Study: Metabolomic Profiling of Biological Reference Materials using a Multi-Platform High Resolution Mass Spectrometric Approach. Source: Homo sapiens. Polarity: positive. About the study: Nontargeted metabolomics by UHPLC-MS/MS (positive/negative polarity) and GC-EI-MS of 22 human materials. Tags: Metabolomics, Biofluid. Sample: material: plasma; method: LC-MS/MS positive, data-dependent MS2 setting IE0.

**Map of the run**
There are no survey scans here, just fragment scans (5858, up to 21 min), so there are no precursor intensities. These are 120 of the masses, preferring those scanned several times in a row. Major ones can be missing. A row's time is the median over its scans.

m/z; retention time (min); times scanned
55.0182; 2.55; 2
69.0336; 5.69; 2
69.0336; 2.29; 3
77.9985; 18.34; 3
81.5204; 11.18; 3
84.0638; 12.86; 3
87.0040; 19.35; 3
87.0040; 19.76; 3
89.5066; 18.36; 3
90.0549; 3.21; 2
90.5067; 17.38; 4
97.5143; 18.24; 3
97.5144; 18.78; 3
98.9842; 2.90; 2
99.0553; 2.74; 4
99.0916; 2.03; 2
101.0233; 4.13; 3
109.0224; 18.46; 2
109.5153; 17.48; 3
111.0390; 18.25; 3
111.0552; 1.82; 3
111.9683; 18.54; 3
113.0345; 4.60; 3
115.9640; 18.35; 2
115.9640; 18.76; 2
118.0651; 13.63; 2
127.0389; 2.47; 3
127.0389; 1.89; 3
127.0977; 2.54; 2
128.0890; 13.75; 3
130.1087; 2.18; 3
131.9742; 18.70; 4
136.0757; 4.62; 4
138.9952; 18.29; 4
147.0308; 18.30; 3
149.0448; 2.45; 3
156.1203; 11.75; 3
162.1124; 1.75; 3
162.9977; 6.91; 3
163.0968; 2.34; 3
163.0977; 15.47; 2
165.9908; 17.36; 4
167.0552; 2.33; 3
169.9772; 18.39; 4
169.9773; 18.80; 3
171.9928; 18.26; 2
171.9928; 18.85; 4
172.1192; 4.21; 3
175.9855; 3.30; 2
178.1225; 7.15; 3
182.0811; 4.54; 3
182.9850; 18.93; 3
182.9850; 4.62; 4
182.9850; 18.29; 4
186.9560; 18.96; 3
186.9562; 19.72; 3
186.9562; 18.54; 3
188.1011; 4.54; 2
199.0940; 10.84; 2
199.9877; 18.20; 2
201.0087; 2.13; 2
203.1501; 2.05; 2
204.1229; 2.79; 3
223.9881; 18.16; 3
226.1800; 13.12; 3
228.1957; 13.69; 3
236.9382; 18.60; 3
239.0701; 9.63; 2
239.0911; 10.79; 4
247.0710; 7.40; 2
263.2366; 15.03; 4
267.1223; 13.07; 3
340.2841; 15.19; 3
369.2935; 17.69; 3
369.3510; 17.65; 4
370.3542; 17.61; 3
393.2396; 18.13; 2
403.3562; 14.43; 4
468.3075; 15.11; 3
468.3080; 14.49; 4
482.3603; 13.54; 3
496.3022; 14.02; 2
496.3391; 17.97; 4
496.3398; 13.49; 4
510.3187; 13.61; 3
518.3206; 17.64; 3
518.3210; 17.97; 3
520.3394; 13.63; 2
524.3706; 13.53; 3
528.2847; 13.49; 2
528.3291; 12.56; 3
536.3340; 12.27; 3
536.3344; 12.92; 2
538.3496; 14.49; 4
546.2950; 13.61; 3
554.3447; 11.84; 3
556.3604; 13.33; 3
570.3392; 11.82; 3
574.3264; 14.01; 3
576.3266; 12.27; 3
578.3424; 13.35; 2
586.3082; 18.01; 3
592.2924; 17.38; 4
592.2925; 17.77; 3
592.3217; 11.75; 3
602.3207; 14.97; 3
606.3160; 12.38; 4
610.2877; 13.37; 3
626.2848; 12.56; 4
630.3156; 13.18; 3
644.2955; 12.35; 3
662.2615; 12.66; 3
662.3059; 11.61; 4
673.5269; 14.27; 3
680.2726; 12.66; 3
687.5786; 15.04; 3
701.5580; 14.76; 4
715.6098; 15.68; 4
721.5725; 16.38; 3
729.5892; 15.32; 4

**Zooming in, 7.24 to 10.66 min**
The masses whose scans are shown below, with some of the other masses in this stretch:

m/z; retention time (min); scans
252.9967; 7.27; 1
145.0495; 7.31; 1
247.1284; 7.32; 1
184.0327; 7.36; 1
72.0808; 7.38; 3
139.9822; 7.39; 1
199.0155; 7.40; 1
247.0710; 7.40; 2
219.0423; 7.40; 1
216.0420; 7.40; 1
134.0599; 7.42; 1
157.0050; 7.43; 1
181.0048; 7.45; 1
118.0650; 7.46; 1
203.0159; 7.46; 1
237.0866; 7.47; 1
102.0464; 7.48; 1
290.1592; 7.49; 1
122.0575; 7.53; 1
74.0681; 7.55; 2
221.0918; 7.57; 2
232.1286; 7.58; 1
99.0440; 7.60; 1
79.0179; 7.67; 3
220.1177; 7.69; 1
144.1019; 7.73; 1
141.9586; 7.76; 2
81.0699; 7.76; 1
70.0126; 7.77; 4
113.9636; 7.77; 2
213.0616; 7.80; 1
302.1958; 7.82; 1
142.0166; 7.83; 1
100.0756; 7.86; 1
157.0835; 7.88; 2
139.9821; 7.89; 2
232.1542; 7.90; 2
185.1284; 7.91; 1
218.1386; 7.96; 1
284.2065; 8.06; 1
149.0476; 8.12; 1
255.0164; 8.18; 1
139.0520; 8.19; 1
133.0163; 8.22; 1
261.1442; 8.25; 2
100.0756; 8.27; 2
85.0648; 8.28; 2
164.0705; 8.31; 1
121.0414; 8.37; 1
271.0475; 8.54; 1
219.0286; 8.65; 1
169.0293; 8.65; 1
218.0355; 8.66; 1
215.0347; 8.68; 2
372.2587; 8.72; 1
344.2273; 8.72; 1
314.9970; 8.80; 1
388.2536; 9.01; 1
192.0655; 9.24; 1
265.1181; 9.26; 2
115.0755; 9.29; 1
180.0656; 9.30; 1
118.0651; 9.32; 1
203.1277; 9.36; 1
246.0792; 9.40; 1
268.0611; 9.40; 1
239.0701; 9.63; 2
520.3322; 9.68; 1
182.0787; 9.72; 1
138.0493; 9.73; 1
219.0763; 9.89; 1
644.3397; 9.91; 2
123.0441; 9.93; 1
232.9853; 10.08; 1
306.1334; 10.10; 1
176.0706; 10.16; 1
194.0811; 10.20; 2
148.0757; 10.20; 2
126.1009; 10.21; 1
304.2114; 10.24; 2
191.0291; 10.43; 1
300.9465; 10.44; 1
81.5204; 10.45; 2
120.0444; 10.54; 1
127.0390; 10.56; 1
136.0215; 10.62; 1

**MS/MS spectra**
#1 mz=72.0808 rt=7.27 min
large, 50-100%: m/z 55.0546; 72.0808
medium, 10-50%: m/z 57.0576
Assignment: Composition C4H10N+; not identified further. May be an in-source fragment. (p = 1.00).
Assigned peaks: 55.0546 = C4H7+ (NH3 lost); 72.0808 = precursor

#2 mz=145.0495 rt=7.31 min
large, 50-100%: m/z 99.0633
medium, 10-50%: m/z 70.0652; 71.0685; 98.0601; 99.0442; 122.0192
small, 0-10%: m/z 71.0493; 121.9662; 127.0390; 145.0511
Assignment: Precursor loses CH2O2 to 99.0442. Low-mass fragments fit 127.0390 C6H7O3+, 99.0442 C5H7O2+, 71.0493 C4H7O+.

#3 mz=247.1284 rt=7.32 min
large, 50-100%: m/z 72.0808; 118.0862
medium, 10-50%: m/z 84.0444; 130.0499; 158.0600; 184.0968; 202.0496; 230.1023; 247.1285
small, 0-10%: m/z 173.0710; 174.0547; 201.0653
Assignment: [M+H]+ of C10H18N2O5; best candidate, uncertain: gamma-glutamylvaline, CC(C)C(NC(=O)CCC(N)C(=O)O)C(=O)O. (p = 0.68). Class: Carboxylic acids and derivatives.
Possible structures for C10H18N2O5 [M+H]+ (probability): 68% gamma-glutamylvaline, CC(C)C(NC(=O)CCC(N)C(=O)O)C(=O)O; 4% 2-amino-5-[[(1S)-1-carboxybutyl]amino]-5-oxopentanoic acid, CCCC(NC(=O)CCC(N)C(=O)O)C(=O)O; 28% something else
Assigned peaks: 72.0808 = C4H10N+ (C6H9NO5 lost); 84.0444 = C4H6NO+ (C6H13NO4 lost); 118.0862 = C5H12NO2+ (C5H7NO3 lost); 130.0499 = C5H8NO3+ (C5H11NO2 lost); 158.0600 = C10H8NO+; 184.0968 = C9H14NO3+ (CH5NO2 lost); 230.1023 = C10H16NO5+ (NH3 lost); 247.1285 = precursor

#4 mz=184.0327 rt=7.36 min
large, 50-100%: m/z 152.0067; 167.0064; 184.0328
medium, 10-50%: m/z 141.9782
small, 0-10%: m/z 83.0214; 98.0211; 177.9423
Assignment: [M+Na]+ of C4H7N3O4; best candidate, uncertain: methyl N-(carbamoylcarbamoyl)carbamate, COC(=O)NC(=O)NC(N)=O. (p = 0.56). Class: Carboxylic acids and derivatives.
Possible structures for C4H7N3O4 [M+Na]+ (probability): 56% methyl N-(carbamoylcarbamoyl)carbamate, COC(=O)NC(=O)NC(N)=O; 44% something else
Assigned peaks: 98.0211 = C2H5NNaO2+ (C2H2N2O2 lost); 152.0067 = C3H3N3NaO3+ (CH4O lost); 167.0064 = C4H4N2NaO4+ (NH3 lost); 184.0328 = precursor

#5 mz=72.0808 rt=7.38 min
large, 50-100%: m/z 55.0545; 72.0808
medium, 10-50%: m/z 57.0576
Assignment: Composition C4H10N+; not identified further. May be an in-source fragment. (p = 1.00).
Assigned peaks: 55.0545 = C4H7+ (NH3 lost); 72.0808 = precursor

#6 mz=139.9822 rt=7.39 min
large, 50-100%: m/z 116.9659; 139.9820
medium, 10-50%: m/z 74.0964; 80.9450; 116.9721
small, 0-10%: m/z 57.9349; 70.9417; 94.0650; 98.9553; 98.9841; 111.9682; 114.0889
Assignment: Reads as inorganic or metal-containing ion. (p = 0.80)

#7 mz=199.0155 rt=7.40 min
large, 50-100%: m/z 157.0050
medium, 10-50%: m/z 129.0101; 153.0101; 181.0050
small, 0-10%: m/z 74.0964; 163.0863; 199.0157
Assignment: Composition C9H8ClO3+; not identified further. (p = 1.00).
Assigned peaks: 129.0101 = C6H6ClO+ (C3H2O2 lost); 153.0101 = C8H6ClO+ (CH2O2 lost); 157.0050 = C7H6ClO2+ (C2H2O lost); 181.0050 = C9H6ClO2+ (H2O lost); 199.0157 = precursor

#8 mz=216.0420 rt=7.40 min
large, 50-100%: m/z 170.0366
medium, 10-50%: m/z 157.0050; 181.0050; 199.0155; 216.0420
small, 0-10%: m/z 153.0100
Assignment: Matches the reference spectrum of 3-Chlorotyrosine. Formula C9H10ClNO3, ion [M+H]+, structure NC(Cc1ccc(O)c(Cl)c1)C(=O)O.
Assigned peaks: 153.0100 = C8H6ClO+ (CH5NO2 lost); 157.0050 = C7H6ClO2+ (C2H5NO lost); 170.0366 = C8H9ClNO+ (CH2O2 lost); 181.0050 = C9H6ClO2+ (H2O + NH3 lost); 199.0155 = C9H8ClO3+ (NH3 lost); 216.0420 = precursor

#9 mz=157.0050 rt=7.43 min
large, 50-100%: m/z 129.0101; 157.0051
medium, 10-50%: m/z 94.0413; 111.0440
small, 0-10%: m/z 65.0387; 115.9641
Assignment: Likely formula C7H5ClO2 ([M+H]+, ion C7H6ClO2+). (p = 0.97).
Assigned peaks: 65.0387 = C5H5+ (C2HClO2 lost); 94.0413 = C6H6O+•; 129.0101 = C6H6ClO+ (CO lost); 157.0051 = precursor

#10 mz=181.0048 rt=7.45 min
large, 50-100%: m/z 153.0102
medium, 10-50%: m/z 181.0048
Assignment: Composition C9H6ClO2+; not identified further. May be an in-source fragment. (p = 0.98).
Assigned peaks: 153.0102 = C8H6ClO+ (CO lost); 181.0048 = precursor

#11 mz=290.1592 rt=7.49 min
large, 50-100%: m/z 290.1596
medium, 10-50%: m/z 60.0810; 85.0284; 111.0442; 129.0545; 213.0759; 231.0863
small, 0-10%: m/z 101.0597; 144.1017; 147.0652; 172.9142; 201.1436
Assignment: [M+H]+ of CAR 6:1;O2, C13H23NO6; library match, given at the level the spectrum supports.
Assigned peaks: 60.0810 = C3H10N+; 85.0284 = C4H5O2+; 111.0442 = C6H7O2+ (C7H17NO4 lost); 129.0545 = C6H9O3+ (C7H15NO3 lost); 144.1017 = C7H14NO2+ (C6H10O4 lost); 213.0759 = C10H13O5+; 231.0863 = C10H15O6+ (C3H9N lost); 290.1596 = precursor

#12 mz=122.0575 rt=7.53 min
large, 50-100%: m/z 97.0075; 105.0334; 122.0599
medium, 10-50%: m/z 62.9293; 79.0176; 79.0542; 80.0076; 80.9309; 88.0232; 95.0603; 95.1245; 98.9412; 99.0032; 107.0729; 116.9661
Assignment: Ion formula probably C7H8NO+.

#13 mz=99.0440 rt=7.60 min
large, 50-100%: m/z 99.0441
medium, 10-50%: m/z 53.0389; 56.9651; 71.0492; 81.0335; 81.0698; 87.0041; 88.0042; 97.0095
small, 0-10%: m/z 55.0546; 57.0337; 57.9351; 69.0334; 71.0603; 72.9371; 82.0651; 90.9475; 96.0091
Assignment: Ion formula probably C5H7O2+.

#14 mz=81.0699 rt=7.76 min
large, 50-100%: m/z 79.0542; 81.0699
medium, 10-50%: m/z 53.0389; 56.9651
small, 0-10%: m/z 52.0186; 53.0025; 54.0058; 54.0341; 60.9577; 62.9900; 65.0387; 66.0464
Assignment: Ion formula probably C6H9+. This spectrum alone may not be enough to confirm it.

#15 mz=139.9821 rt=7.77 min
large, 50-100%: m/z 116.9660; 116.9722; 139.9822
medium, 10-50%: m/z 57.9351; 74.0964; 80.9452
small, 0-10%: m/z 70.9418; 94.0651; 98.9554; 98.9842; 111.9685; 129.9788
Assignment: Reads as inorganic or metal-containing ion. (p = 0.80)

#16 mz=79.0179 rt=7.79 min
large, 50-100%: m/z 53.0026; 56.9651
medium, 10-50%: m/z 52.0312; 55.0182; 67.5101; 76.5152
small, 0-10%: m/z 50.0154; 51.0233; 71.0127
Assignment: Composition C5H3O+; not identified further. May be an in-source fragment.

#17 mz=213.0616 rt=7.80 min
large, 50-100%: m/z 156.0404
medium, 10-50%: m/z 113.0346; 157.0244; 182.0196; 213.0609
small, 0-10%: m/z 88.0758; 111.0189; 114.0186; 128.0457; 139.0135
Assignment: Likely formula C7H8N4O4 ([M+H]+, ion C7H9N4O4+). (p = 0.98).
Assigned peaks: 111.0189 = C4H3N2O2+ (C3H6N2O2 lost); 113.0346 = C4H5N2O2+ (C3H4N2O2 lost); 114.0186 = C4H4NO3+ (C3H5N3O lost); 128.0457 = C4H6N3O2+ (C3H3NO2 lost); 139.0135 = C5H3N2O3+ (C2H6N2O lost); 156.0404 = C5H6N3O3+ (C2H3NO lost); 157.0244 = C5H5N2O4+ (C2H4N2 lost); 182.0196 = C6H4N3O4+ (CH5N lost); 213.0609 = precursor

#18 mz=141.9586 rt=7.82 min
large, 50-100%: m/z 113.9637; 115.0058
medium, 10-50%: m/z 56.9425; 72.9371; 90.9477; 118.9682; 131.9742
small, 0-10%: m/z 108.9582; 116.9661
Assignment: Reads as inorganic or metal-containing ion. (p = 0.80)

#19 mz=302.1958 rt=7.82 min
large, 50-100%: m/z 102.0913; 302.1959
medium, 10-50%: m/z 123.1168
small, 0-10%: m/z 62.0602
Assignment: [M+H]+ of C15H27NO5; best candidate, uncertain: CC1(C)CC(OC(=O)CCC(=O)O)CC(C)(C)N1CCO. (p = 0.65).
Possible structures for C15H27NO5 [M+H]+ (probability): 65% CC1(C)CC(OC(=O)CCC(=O)O)CC(C)(C)N1CCO; 5% CC1(C)CC(O)CC(C)(C)N1CCOC(=O)CCC(=O)O; 4% CCON1C(C)(C)CC(OC(=O)CCC(=O)O)CC1(C)C; 3% CC(O)N1C(C)(C)CC(OC(=O)CCC(=O)O)CC1(C)C; 23% something else
Assigned peaks: 62.0602 = C2H8NO+; 102.0913 = C5H12NO+; 123.1168 = C9H15+ (C6H13NO5 lost); 302.1959 = precursor

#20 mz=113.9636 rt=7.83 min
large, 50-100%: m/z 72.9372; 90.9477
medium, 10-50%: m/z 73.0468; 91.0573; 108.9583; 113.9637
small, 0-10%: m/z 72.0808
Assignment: Likely iron adduct ion: FeC2H4NO+. (p = 0.97)

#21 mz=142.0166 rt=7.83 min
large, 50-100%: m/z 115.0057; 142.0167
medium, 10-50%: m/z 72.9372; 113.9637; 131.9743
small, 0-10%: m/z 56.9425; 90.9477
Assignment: Ion formula probably C5H5ClN3+. (p = 0.60).
Possible structures for C5H4ClN3 [M+H]+ (probability): 13% 2-(4-chloropyrazol-1-yl)acetonitrile, N#CCn1cc(Cl)cn1; 6% N#CCc1[nH]cnc1Cl (in silico); 81% something else
Assigned peaks: 115.0057 = C4H4ClN2+ (HCN lost); 142.0167 = precursor

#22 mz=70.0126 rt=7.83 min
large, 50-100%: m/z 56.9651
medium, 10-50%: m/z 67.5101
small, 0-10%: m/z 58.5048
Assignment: Reads as inorganic or metal-containing ion. This scan alone may not settle the call. (p = 0.78)

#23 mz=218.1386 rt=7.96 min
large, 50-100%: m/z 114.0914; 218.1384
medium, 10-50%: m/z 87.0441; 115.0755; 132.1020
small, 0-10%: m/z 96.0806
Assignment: Composition C10H20NO4+; not identified further. (p = 1.00).
Assigned peaks: 87.0441 = C4H7O2+ (C6H13NO2 lost); 96.0806 = C6H10N+ (C4H10O4 lost); 114.0914 = C6H12NO+ (C4H8O3 lost); 115.0755 = C6H11O2+ (C4H9NO2 lost); 132.1020 = C6H14NO2+ (C4H6O2 lost); 218.1384 = precursor

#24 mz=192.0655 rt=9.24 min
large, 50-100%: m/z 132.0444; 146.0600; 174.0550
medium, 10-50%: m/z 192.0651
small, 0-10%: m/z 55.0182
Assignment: [M+H]+ of C10H9NO3; best candidate, uncertain: (2-oxo-2,3-dihydro-1H-indol-3-yl)acetic acid, O=C(O)CC1C(O)=Nc2ccccc21. (p = 0.56). Class: Indoles and derivatives.
Possible structures for C10H9NO3 [M+H]+ (probability): 56% (2-oxo-2,3-dihydro-1H-indol-3-yl)acetic acid, O=C(O)CC1C(O)=Nc2ccccc21; 3% 4-hydroxy-1,2-dihydroquinoline-2-carboxylic acid, O=C(O)C1C=C(O)c2ccccc2N1; 41% something else
Assigned peaks: 55.0182 = C3H3O+ (C7H7NO2 lost); 132.0444 = C8H6NO+ (C2H4O2 lost); 146.0600 = C9H8NO+ (CH2O2 lost); 174.0550 = C10H8NO2+ (H2O lost); 192.0651 = precursor

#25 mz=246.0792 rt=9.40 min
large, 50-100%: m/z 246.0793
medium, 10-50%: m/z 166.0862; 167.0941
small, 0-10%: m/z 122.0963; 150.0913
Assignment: Likely formula C10H15NO4S ([M+H]+, ion C10H16NO4S+). (p = 0.81).
Assigned peaks: 122.0963 = C8H12N+ (C2H4O4S lost); 150.0913 = C9H12NO+ (CH4O3S lost); 166.0862 = C9H12NO2+ (CH4O2S lost); 167.0941 = C9H13NO2+•; 246.0793 = precursor

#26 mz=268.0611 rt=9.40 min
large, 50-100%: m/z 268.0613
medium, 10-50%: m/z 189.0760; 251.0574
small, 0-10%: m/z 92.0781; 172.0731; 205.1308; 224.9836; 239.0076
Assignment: Comes out with scan 25, and the two masses fit one molecule, C10H15NO4S, as [M+H]+ there and [M+Na]+ here. That would make the ion C10H15NNaO4S+.

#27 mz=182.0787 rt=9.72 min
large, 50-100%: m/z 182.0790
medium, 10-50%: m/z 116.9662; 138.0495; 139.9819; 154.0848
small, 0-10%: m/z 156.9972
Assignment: Ion formula probably C7H13NNaO3+. Another ion of the same compound would help confirm this.

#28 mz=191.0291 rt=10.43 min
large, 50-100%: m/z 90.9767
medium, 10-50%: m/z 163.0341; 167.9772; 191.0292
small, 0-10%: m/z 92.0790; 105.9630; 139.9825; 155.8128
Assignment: Reads as inorganic or metal-containing ion. (p = 0.65)

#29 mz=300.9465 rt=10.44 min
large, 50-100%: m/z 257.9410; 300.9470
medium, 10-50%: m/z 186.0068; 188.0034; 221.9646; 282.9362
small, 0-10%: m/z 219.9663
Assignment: Reads as inorganic or metal-containing ion. (p = 0.80)

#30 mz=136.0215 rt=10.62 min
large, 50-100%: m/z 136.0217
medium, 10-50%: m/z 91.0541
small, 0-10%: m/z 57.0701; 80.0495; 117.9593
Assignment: Ion formula probably C7H6NS+.

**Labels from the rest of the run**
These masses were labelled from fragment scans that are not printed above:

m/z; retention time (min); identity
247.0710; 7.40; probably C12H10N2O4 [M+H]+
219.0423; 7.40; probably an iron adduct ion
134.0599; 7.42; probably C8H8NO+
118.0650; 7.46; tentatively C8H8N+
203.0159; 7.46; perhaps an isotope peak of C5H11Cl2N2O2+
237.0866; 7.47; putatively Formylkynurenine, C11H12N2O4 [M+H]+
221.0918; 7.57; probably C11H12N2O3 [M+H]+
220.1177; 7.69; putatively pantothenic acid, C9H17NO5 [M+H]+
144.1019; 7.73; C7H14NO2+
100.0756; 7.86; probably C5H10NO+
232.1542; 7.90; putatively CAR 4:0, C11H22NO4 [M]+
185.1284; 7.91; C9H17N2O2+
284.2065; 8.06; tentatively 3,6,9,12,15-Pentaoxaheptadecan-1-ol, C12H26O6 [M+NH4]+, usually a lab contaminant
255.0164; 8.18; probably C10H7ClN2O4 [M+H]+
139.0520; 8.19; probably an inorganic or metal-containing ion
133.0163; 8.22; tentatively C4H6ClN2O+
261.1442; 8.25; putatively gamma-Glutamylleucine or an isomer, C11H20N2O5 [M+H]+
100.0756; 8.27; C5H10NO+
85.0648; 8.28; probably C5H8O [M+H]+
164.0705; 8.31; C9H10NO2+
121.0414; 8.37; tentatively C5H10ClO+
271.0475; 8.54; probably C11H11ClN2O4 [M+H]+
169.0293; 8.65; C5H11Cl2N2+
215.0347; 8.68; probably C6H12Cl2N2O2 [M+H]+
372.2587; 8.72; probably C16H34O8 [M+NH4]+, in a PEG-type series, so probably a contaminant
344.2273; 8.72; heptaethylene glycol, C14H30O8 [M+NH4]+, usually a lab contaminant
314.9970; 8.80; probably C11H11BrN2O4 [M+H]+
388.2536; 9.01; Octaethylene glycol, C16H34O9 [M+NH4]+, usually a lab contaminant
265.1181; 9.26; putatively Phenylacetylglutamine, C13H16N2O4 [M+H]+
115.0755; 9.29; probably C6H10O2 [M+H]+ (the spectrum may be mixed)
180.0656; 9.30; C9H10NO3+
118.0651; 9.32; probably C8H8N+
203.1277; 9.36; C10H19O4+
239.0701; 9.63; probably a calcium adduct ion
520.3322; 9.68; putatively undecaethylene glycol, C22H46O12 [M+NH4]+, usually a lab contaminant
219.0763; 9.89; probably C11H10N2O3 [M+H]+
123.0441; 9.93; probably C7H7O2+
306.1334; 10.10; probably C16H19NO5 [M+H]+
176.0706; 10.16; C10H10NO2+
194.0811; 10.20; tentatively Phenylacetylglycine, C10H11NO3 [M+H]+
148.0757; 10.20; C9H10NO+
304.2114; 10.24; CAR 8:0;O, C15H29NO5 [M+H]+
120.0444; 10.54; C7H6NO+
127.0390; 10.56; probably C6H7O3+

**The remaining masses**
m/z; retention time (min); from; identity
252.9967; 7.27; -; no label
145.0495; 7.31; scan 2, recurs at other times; no label (perhaps background, or a peak's tail)
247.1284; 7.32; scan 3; tentatively gamma-glutamylvaline, C10H18N2O5 [M+H]+
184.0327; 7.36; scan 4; tentatively methyl N-(carbamoylcarbamoyl)carbamate, C4H7N3O4 [M+Na]+
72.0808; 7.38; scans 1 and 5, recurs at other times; C4H10N+ (perhaps background, or a peak's tail)
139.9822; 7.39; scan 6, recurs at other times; probably an inorganic or metal-containing ion (perhaps background, or a peak's tail)
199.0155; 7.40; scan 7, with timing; probably [M+H-NH3]+ of the molecule that gives 216.0420 (putatively 3-Chlorotyrosine)
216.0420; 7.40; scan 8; putatively 3-Chlorotyrosine, C9H10ClNO3 [M+H]+
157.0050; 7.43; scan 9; probably C7H5ClO2 [M+H]+
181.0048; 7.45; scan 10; C9H6ClO2+
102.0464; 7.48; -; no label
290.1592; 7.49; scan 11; putatively CAR 6:1;O2, C13H23NO6 [M+H]+
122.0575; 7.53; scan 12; tentatively C7H8NO+
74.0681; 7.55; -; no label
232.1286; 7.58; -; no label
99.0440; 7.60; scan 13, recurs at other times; tentatively C5H7O2+ (perhaps background, or a peak's tail)
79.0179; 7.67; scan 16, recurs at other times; probably C5H3O+ (perhaps background, or a peak's tail)
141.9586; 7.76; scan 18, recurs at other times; probably an inorganic or metal-containing ion (perhaps background, or a peak's tail)
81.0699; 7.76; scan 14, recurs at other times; tentatively C6H9+ (perhaps background, or a peak's tail)
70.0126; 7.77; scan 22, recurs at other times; probably an inorganic or metal-containing ion (perhaps background, or a peak's tail)
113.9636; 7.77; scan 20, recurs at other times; probably an iron adduct ion (perhaps background, or a peak's tail)
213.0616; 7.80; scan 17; probably C7H8N4O4 [M+H]+
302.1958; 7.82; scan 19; tentatively CC1(C)CC(OC(=O)CCC(=O)O)CC(C)(C)N1CCO, C15H27NO5 [M+H]+, usually a lab contaminant
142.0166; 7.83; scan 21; tentatively C5H5ClN3+
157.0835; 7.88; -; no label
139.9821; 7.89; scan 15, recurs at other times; probably an inorganic or metal-containing ion (perhaps background, or a peak's tail)
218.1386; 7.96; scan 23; C10H20NO4+
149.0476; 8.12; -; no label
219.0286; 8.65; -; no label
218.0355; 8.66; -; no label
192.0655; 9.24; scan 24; tentatively (2-oxo-2,3-dihydro-1H-indol-3-yl)acetic acid, C10H9NO3 [M+H]+
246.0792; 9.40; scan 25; probably C10H15NO4S [M+H]+
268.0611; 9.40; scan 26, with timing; probably [M+Na]+ of the molecule that gives 246.0792 (C10H15NO4S)
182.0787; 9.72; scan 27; tentatively C7H13NNaO3+
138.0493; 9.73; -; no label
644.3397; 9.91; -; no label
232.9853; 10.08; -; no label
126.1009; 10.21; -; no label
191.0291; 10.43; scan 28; probably an inorganic or metal-containing ion
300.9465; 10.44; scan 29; probably an inorganic or metal-containing ion
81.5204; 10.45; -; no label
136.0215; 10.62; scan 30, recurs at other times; tentatively C7H6NS+ (perhaps background, or a peak's tail)

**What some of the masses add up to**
- At 7.40 min, 2 masses probably come from one molecule, putatively 3-Chlorotyrosine (C9H10ClNO3): 216.0420 [M+H]+ and 199.0155 [M+H-NH3]+.
- At 9.40 min, 2 masses probably come from one molecule, C10H15NO4S: 246.0792 [M+H]+ and 268.0611 [M+Na]+.